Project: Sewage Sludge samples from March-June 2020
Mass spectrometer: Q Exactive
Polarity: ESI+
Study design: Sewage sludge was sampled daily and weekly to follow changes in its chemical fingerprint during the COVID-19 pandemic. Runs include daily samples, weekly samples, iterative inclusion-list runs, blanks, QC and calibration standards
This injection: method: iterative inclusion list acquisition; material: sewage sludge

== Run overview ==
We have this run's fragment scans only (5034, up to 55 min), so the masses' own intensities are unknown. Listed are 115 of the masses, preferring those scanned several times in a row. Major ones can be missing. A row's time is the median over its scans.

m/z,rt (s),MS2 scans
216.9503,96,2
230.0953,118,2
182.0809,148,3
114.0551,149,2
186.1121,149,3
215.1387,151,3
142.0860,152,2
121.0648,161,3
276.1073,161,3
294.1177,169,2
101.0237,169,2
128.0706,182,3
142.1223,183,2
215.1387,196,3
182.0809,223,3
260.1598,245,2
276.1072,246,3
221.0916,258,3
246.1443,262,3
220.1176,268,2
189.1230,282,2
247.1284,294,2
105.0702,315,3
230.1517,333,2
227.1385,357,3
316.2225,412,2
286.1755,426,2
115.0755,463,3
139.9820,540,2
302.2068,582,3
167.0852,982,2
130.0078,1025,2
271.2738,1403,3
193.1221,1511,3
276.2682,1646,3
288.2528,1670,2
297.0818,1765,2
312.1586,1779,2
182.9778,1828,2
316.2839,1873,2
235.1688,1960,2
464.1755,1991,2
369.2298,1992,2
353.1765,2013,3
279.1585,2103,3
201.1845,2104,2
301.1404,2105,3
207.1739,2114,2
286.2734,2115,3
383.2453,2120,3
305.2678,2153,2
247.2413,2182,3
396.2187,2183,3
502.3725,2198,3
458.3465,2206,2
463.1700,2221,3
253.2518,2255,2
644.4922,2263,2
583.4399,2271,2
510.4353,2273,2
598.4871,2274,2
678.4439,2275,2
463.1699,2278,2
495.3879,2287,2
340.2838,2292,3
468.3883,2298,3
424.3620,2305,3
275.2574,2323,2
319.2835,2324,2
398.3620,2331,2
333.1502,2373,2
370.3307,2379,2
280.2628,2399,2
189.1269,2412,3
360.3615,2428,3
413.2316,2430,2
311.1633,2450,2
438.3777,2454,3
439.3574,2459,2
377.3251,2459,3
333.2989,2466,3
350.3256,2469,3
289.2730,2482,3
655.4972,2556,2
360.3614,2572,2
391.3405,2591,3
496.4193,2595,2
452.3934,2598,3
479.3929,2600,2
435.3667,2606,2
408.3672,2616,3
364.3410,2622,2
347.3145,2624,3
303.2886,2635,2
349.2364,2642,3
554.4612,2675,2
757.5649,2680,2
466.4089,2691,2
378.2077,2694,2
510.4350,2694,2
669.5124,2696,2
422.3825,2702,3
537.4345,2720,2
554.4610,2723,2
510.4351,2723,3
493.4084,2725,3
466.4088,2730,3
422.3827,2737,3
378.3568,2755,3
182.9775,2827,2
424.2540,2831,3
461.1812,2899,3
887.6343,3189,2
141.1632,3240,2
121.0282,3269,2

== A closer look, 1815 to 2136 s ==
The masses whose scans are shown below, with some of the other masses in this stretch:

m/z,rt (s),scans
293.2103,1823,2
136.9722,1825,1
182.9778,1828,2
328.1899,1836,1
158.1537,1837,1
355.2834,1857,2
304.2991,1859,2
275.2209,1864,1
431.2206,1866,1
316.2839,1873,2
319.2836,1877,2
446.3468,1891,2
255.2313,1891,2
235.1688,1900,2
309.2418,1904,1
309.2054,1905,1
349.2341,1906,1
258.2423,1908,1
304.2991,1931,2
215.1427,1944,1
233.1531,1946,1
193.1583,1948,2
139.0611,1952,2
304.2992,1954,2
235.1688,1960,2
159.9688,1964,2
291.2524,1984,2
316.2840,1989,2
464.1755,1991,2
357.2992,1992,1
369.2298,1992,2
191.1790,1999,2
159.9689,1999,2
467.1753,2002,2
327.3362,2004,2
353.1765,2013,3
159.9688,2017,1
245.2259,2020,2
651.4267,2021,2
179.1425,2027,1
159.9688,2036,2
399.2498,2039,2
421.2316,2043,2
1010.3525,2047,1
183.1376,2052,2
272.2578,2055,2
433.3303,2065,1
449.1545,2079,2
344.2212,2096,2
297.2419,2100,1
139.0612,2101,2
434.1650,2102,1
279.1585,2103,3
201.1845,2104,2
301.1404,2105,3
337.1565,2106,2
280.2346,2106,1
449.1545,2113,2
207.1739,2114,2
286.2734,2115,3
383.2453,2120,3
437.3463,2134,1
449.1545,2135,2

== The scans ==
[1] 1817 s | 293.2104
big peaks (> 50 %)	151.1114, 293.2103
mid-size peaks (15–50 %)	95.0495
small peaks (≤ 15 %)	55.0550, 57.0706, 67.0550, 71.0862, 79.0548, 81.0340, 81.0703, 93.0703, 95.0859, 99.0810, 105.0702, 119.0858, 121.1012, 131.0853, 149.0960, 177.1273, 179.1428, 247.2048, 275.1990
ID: Ion formula C18H29O3+; adduct and structure open. Estimated probability 1.00.
Assigned peaks:
- m/z 55.0550 C4H7+
- m/z 57.0706 C4H9+
- m/z 67.0550 C5H7+
- m/z 71.0862 C5H11+
- m/z 79.0548 C6H7+
- m/z 81.0340 C5H5O+
- m/z 81.0703 C6H9+
- m/z 93.0703 C7H9+
- m/z 95.0495 C6H7O+ (C12H22O2 lost)
- m/z 95.0859 C7H11+ (C11H18O3 lost)
- m/z 99.0810 C6H11O+ (C12H18O2 lost)
- m/z 105.0702 C8H9+ (C10H20O3 lost)
- m/z 119.0858 C9H11+ (C9H18O3 lost)
- m/z 121.1012 C9H13+ (C9H16O3 lost)
- m/z 131.0853 C10H11+ (C8H18O3 lost)
- m/z 149.0960 C10H13O+ (C8H16O2 lost)
- m/z 151.1114 C10H15O+ (C8H14O2 lost)
- m/z 177.1273 C12H17O+ (C6H12O2 lost)
- m/z 179.1428 C12H19O+ (C6H10O2 lost)
- m/z 293.2103 C18H29O3+ (precursor)

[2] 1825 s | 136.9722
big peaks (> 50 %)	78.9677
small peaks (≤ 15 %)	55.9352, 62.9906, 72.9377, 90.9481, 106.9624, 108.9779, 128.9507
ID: Ion formula C3H5O2S2+; adduct and structure open. May be an in-source fragment. Estimated probability 0.98.
Assigned peaks:
- m/z 62.9906 CH3OS+ (C2H2OS lost)
- m/z 78.9677 CH3S2+ (C2H2O2 lost)
- m/z 106.9624 C2H3OS2+ (CH2O lost)
- m/z 108.9779 C2H5OS2+ (CO lost)

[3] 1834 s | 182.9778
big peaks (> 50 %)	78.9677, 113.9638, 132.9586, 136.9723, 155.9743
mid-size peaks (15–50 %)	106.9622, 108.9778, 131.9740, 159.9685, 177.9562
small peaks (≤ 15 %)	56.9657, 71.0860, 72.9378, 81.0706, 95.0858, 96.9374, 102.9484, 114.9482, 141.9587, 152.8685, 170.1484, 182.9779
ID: Likely formula C4H6O4S2 ([M+H]+, ion C4H7O4S2+). Estimated probability 0.95.
Assigned peaks:
- m/z 78.9677 CH3S2+ (C3H4O4 lost)
- m/z 106.9622 C2H3OS2+ (C2H4O3 lost)
- m/z 108.9778 C2H5OS2+ (C2H2O3 lost)
- m/z 132.9586 C3HO4S+
- m/z 136.9723 C3H5O2S2+ (CH2O2 lost)
- m/z 182.9779 C4H7O4S2+ (precursor)
Chance of each structure for C4H6O4S2 [M+H]+:
- 0.56 2-(carboxymethyldisulfanyl)acetic acid, O=C(O)CSSCC(=O)O
- 0.44 other

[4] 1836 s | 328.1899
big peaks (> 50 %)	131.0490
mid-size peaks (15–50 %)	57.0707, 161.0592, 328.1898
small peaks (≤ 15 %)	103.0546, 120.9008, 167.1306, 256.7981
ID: Ion formula C20H26NO3+; adduct and structure open. Estimated probability 1.00.
Assigned peaks:
- m/z 57.0707 C4H9+
- m/z 103.0546 C8H7+
- m/z 131.0490 C9H7O+ (C11H19NO2 lost)
- m/z 161.0592 C10H9O2+ (C10H17NO lost)
- m/z 328.1898 C20H26NO3+ (precursor)

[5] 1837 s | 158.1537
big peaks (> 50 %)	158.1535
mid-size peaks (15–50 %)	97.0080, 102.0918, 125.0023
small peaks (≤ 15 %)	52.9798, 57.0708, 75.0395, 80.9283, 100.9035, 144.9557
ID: Likely formula C9H19NO ([M+H]+, ion C9H20NO+).

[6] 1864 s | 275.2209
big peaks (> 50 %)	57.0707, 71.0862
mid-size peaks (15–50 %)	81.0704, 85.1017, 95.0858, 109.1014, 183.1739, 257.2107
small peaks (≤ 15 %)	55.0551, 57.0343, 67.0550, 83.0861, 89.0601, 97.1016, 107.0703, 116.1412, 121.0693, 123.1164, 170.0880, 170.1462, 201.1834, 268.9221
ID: Lipid MG 12:0 (C15H30O4, [M+H]+); chains and positions are not fixed. Estimated probability 0.93.
Assigned peaks:
- m/z 55.0551 C4H7+
- m/z 57.0343 C3H5O+
- m/z 57.0707 C4H9+
- m/z 67.0550 C5H7+
- m/z 71.0862 C5H11+
- m/z 81.0704 C6H9+
- m/z 83.0861 C6H11+ (C9H20O4 lost)
- m/z 85.1017 C6H13+ (C9H18O4 lost)
- m/z 95.0858 C7H11+
- m/z 97.1016 C7H13+ (C8H18O4 lost)
- m/z 107.0703 C4H11O3+ (C11H20O lost)
- m/z 109.1014 C8H13+
- m/z 123.1164 C9H15+
- m/z 183.1739 C12H23O+ (C3H8O3 lost)
- m/z 257.2107 C15H29O3+ (H2O lost)

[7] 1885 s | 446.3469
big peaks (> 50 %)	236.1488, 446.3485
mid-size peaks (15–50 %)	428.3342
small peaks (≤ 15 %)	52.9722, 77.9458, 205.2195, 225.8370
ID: Best ion formula, uncertain: C24H48NO6+. Estimated probability 0.82.
Assigned peaks:
- m/z 236.1488 C10H22NO5+
- m/z 446.3485 C24H48NO6+ (precursor)

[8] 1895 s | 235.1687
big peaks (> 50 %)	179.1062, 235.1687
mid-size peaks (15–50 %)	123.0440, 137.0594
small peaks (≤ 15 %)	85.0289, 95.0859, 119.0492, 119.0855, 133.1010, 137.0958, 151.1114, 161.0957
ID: Ion formula C15H23O2+; adduct and structure open. Estimated probability 0.99.
Assigned peaks:
- m/z 85.0289 C4H5O2+ (C11H18 lost)
- m/z 95.0859 C7H11+ (C8H12O2 lost)
- m/z 119.0492 C8H7O+ (C7H16O lost)
- m/z 119.0855 C9H11+ (C6H12O2 lost)
- m/z 123.0440 C7H7O2+ (C8H16 lost)
- m/z 133.1010 C10H13+ (C5H10O2 lost)
- m/z 137.0594 C8H9O2+ (C7H14 lost)
- m/z 137.0958 C9H13O+ (C6H10O lost)
- m/z 151.1114 C10H15O+ (C5H8O lost)
- m/z 161.0957 C11H13O+ (C4H10O lost)
- m/z 179.1062 C11H15O2+ (C4H8 lost)
- m/z 235.1687 C15H23O2+ (precursor)

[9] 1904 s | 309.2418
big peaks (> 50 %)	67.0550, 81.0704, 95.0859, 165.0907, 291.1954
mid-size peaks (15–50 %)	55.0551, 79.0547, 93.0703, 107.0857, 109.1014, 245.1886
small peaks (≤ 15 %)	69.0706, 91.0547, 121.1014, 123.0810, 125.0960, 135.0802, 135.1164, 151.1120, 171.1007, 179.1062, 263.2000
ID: Ion formula C19H33O3+; adduct and structure open. Estimated probability 1.00.
Assigned peaks:
- m/z 55.0551 C4H7+
- m/z 67.0550 C5H7+
- m/z 69.0706 C5H9+
- m/z 79.0547 C6H7+
- m/z 81.0704 C6H9+
- m/z 91.0547 C7H7+
- m/z 93.0703 C7H9+
- m/z 95.0859 C7H11+
- m/z 107.0857 C8H11+
- m/z 109.1014 C8H13+
- m/z 121.1014 C9H13+ (C10H20O3 lost)
- m/z 123.0810 C8H11O+ (C11H22O2 lost)
- m/z 125.0960 C8H13O+ (C11H20O2 lost)
- m/z 135.0802 C9H11O+ (C10H22O2 lost)
- m/z 135.1164 C10H15+ (C9H18O3 lost)
- m/z 151.1120 C10H15O+ (C9H18O2 lost)
- m/z 165.0907 C10H13O2+ (C9H20O lost)
- m/z 179.1062 C11H15O2+ (C8H18O lost)

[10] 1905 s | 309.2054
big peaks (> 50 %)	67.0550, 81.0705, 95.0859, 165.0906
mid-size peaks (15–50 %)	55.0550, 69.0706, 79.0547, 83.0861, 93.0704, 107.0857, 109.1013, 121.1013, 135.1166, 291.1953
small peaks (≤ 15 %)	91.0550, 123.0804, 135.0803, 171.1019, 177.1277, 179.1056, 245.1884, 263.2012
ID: Ion formula C18H29O4+; adduct and structure open. Estimated probability 0.99.
Assigned peaks:
- m/z 55.0550 C4H7+
- m/z 67.0550 C5H7+
- m/z 69.0706 C5H9+
- m/z 79.0547 C6H7+
- m/z 81.0705 C6H9+
- m/z 83.0861 C6H11+
- m/z 91.0550 C7H7+
- m/z 93.0704 C7H9+
- m/z 95.0859 C7H11+
- m/z 107.0857 C8H11+
- m/z 109.1013 C8H13+
- m/z 121.1013 C9H13+ (C9H16O4 lost)
- m/z 123.0804 C8H11O+ (C10H18O3 lost)
- m/z 135.0803 C9H11O+ (C9H18O3 lost)
- m/z 135.1166 C10H15+ (C8H14O4 lost)
- m/z 165.0906 C10H13O2+ (C8H16O2 lost)
- m/z 171.1019 C9H15O3+ (C9H14O lost)
- m/z 177.1277 C12H17O+ (C6H12O3 lost)
- m/z 263.2012 C17H27O2+ (CH2O2 lost)
- m/z 291.1953 C18H27O3+ (H2O lost)

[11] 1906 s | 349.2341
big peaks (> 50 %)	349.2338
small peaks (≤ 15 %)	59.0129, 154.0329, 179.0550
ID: Ion formula C19H34NaO4+; adduct and structure open. This ion alone may not settle the call.

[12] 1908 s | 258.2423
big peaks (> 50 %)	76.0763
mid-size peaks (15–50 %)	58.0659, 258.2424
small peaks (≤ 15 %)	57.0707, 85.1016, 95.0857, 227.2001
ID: Likely formula C15H31NO2 ([M+H]+, ion C15H32NO2+). Estimated probability 0.97. Likely class: Fatty Acyls.
Assigned peaks:
- m/z 57.0707 C4H9+
- m/z 58.0659 C3H8N+
- m/z 76.0763 C3H10NO+ (C12H22O lost)
- m/z 85.1016 C6H13+ (C9H19NO2 lost)
- m/z 95.0857 C7H11+
- m/z 227.2001 C14H27O2+ (CH5N lost)
- m/z 258.2424 C15H32NO2+ (precursor)

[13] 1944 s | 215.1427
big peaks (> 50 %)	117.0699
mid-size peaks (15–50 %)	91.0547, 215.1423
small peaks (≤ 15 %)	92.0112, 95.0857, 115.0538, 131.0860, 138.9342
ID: Ion formula C15H19O+; adduct and structure open. Estimated probability 1.00.
Assigned peaks:
- m/z 91.0547 C7H7+ (C8H12O lost)
- m/z 95.0857 C7H11+ (C8H8O lost)
- m/z 115.0538 C9H7+ (C6H12O lost)
- m/z 117.0699 C9H9+ (C6H10O lost)
- m/z 131.0860 C10H11+ (C5H8O lost)
- m/z 215.1423 C15H19O+ (precursor)

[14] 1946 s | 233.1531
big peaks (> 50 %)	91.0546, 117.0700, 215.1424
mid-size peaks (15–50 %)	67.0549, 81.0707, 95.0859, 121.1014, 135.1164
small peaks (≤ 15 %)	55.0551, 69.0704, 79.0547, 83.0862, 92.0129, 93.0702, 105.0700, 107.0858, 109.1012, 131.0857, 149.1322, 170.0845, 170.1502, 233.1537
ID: Ion formula C15H21O2+; adduct and structure open. Estimated probability 1.00.
Assigned peaks:
- m/z 55.0551 C4H7+ (C11H14O2 lost)
- m/z 67.0549 C5H7+ (C10H14O2 lost)
- m/z 69.0704 C5H9+ (C10H12O2 lost)
- m/z 79.0547 C6H7+ (C9H14O2 lost)
- m/z 81.0707 C6H9+ (C9H12O2 lost)
- m/z 83.0862 C6H11+ (C9H10O2 lost)
- m/z 91.0546 C7H7+ (C8H14O2 lost)
- m/z 93.0702 C7H9+ (C8H12O2 lost)
- m/z 95.0859 C7H11+ (C8H10O2 lost)
- m/z 105.0700 C8H9+ (C7H12O2 lost)
- m/z 107.0858 C8H11+ (C7H10O2 lost)
- m/z 109.1012 C8H13+ (C7H8O2 lost)
- m/z 117.0700 C9H9+ (C6H12O2 lost)
- m/z 121.1014 C9H13+ (C6H8O2 lost)
- m/z 131.0857 C10H11+ (C5H10O2 lost)
- m/z 135.1164 C10H15+ (C5H6O2 lost)
- m/z 149.1322 C11H17+ (C4H4O2 lost)
- m/z 233.1537 C15H21O2+ (precursor)

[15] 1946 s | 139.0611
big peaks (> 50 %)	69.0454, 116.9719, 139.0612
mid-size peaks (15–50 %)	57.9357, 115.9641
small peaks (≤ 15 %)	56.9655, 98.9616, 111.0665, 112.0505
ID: Mass differences fit CO to 111.0665. Low-mass fragments fit 112.0505 C4H6N3O+, 111.0665 C4H7N4+.

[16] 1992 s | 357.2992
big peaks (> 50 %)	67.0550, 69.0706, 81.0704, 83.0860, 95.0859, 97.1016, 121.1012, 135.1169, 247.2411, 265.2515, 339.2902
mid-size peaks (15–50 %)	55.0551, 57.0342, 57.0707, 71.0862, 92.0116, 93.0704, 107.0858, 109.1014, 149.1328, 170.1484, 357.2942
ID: Ion formula C21H41O4+; adduct and structure open. Estimated probability 1.00.
Assigned peaks:
- m/z 55.0551 C4H7+
- m/z 57.0342 C3H5O+
- m/z 57.0707 C4H9+
- m/z 67.0550 C5H7+
- m/z 69.0706 C5H9+
- m/z 71.0862 C5H11+
- m/z 81.0704 C6H9+
- m/z 83.0860 C6H11+
- m/z 93.0704 C7H9+
- m/z 95.0859 C7H11+
- m/z 97.1016 C7H13+
- m/z 107.0858 C8H11+
- m/z 109.1014 C8H13+
- m/z 121.1012 C9H13+
- m/z 135.1169 C10H15+
- m/z 149.1328 C11H17+
- m/z 339.2902 C21H39O3+ (H2O lost)

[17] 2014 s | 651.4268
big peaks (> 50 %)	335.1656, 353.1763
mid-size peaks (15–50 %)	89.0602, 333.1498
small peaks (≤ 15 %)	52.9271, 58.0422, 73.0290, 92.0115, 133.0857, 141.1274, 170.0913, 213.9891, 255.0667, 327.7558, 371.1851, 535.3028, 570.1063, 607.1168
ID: Low-mass fragments fit 141.1274 C9H17O+, 133.0857 C6H13O3+, 89.0602 C4H9O2+, 73.0290 C3H5O2+. Often a marker: 89.0602 (polyethylene glycol unit); isomers are possible.

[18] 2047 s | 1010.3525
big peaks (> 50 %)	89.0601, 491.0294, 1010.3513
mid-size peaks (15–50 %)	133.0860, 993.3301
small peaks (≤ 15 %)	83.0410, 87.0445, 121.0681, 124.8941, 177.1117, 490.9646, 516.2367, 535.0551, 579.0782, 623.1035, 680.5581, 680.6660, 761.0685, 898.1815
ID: Mass differences fit NH3 to 993.3301. Low-mass fragments fit 133.0860 C6H13O3+, 89.0601 C4H9O2+, 87.0445 C4H7O2+. Often a marker: 133.0860 (polyethylene glycol unit), 89.0601 (polyethylene glycol unit); isomers are possible.

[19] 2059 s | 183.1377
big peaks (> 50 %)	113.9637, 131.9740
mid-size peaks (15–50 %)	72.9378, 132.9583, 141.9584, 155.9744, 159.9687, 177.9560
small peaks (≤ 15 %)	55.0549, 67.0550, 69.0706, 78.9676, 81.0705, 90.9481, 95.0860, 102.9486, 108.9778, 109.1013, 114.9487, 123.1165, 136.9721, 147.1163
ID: Best ion formula, uncertain: C11H19O2+. This ion alone may not settle the call. Much of the strong signal is not assigned to this ion.

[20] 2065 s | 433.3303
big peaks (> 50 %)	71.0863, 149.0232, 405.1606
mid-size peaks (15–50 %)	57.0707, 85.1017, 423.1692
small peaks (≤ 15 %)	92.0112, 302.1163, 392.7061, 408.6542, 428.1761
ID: Ion formula C27H45O4+; adduct and structure open. Estimated probability 0.99. Likely class: Benzene and substituted derivatives.
Assigned peaks:
- m/z 57.0707 C4H9+
- m/z 71.0863 C5H11+
- m/z 85.1017 C6H13+
- m/z 149.0232 C8H5O3+

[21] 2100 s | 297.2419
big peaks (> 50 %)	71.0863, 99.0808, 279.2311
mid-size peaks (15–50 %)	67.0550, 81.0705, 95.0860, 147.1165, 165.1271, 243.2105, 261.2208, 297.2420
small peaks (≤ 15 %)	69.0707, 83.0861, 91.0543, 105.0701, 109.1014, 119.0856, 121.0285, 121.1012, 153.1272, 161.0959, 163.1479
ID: Ion formula C18H33O3+; adduct and structure open. Estimated probability 1.00.
Assigned peaks:
- m/z 67.0550 C5H7+
- m/z 69.0707 C5H9+
- m/z 71.0863 C5H11+
- m/z 81.0705 C6H9+
- m/z 83.0861 C6H11+
- m/z 91.0543 C7H7+
- m/z 95.0860 C7H11+
- m/z 99.0808 C6H11O+ (C12H22O2 lost)
- m/z 105.0701 C8H9+
- m/z 109.1014 C8H13+ (C10H20O3 lost)
- m/z 119.0856 C9H11+
- m/z 121.1012 C9H13+ (C9H20O3 lost)
- m/z 147.1165 C11H15+
- m/z 153.1272 C10H17O+ (C8H16O2 lost)
- m/z 161.0959 C11H13O+
- m/z 163.1479 C12H19+ (C6H14O3 lost)
- m/z 165.1271 C11H17O+ (C7H16O2 lost)
- m/z 243.2105 C18H27+ (3 H2O lost)
- m/z 297.2420 C18H33O3+ (precursor)

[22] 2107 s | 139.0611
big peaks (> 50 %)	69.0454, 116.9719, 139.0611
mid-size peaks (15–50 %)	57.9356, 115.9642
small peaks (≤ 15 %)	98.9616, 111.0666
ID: Mass differences fit CO to 111.0666. Low-mass fragments fit 111.0666 C4H7N4+.

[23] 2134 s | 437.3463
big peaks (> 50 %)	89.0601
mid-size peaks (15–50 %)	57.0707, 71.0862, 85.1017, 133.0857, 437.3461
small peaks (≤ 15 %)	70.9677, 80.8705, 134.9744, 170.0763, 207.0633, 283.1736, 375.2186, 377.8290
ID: [M+H]+ of C23H48O7; a weak lead is CCCCCCCCCCCOCCOCCOCCOCCOCCOCCO or something close to it. Estimated probability 0.57.
Assigned peaks:
- m/z 57.0707 C4H9+
- m/z 71.0862 C5H11+
- m/z 85.1017 C6H13+
- m/z 89.0601 C4H9O2+
- m/z 133.0857 C6H13O3+
- m/z 437.3461 C23H49O7+ (precursor)

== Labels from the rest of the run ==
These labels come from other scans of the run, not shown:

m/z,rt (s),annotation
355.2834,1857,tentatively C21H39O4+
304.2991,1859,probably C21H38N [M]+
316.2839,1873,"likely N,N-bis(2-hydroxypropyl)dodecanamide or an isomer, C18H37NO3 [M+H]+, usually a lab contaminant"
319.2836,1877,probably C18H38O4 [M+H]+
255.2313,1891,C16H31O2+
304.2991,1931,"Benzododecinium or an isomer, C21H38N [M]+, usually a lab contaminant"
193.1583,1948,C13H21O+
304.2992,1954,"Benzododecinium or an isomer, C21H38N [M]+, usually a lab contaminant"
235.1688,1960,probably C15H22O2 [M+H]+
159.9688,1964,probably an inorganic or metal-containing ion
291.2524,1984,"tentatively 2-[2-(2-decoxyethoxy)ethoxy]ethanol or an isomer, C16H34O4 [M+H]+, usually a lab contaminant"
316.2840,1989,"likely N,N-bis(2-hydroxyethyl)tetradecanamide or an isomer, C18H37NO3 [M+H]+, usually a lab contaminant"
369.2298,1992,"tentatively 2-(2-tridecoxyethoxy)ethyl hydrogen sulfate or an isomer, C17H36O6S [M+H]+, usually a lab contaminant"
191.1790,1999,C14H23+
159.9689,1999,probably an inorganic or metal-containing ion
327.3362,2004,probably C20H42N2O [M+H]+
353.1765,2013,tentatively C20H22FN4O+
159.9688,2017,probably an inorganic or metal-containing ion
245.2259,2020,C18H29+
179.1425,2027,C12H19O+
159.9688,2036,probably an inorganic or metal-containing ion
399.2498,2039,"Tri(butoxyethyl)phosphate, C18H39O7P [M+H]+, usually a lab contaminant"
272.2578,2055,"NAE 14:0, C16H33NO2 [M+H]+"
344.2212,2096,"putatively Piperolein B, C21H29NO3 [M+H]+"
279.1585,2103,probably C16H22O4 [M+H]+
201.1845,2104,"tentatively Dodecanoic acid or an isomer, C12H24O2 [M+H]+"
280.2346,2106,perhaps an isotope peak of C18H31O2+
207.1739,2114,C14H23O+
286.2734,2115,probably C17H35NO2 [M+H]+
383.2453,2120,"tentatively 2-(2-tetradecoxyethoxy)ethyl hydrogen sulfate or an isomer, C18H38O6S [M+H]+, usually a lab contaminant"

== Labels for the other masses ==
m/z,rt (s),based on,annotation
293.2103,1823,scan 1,C18H29O3+
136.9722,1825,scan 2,probably C3H5O2S2+
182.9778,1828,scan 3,probably C4H6O4S2 [M+H]+
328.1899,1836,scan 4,C20H26NO3+
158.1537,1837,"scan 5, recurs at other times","probably C9H19NO [M+H]+ (perhaps background, or a peak's tail)"
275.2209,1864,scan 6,"MG 12:0, C15H30O4 [M+H]+"
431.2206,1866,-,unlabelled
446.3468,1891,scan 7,tentatively C24H48NO6+
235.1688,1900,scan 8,C15H23O2+
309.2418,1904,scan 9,C19H33O3+
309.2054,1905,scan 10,C18H29O4+
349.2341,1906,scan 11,probably C19H34NaO4+
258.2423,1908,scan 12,probably C15H31NO2 [M+H]+
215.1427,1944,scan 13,C15H19O+
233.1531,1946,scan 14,C15H21O2+
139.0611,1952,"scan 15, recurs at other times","unlabelled (perhaps background, or a peak's tail)"
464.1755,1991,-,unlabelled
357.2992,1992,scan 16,C21H41O4+
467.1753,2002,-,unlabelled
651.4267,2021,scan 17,unlabelled
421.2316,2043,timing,"probably [M+Na]+ of the molecule that gives 399.2498 (Tri(butoxyethyl)phosphate), usually a lab contaminant"
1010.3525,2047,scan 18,unlabelled
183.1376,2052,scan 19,tentatively C11H19O2+ (the spectrum may be mixed)
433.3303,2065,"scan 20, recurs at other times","C27H45O4+ (perhaps background, or a peak's tail)"
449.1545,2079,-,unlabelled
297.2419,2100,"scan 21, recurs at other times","C18H33O3+ (perhaps background, or a peak's tail)"
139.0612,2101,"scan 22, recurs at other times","unlabelled (perhaps background, or a peak's tail)"
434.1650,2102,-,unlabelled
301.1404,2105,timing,probably [M+Na]+ of the molecule that gives 279.1585 (C16H22O4)
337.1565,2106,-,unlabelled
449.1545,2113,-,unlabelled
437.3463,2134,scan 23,"tentatively CCCCCCCCCCCOCCOCCOCCOCCOCCOCCO or an isomer, C23H48O7 [M+H]+, usually a lab contaminant"
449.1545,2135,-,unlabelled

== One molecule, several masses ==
- At 2039 s, 2 masses probably come from one molecule, Tri(butoxyethyl)phosphate (C18H39O7P), usually a lab contaminant: 399.2498 [M+H]+ and 421.2316 [M+Na]+.
- At 2103 s, 2 masses probably come from one molecule, C16H22O4: 279.1585 [M+H]+ and 301.1404 [M+Na]+.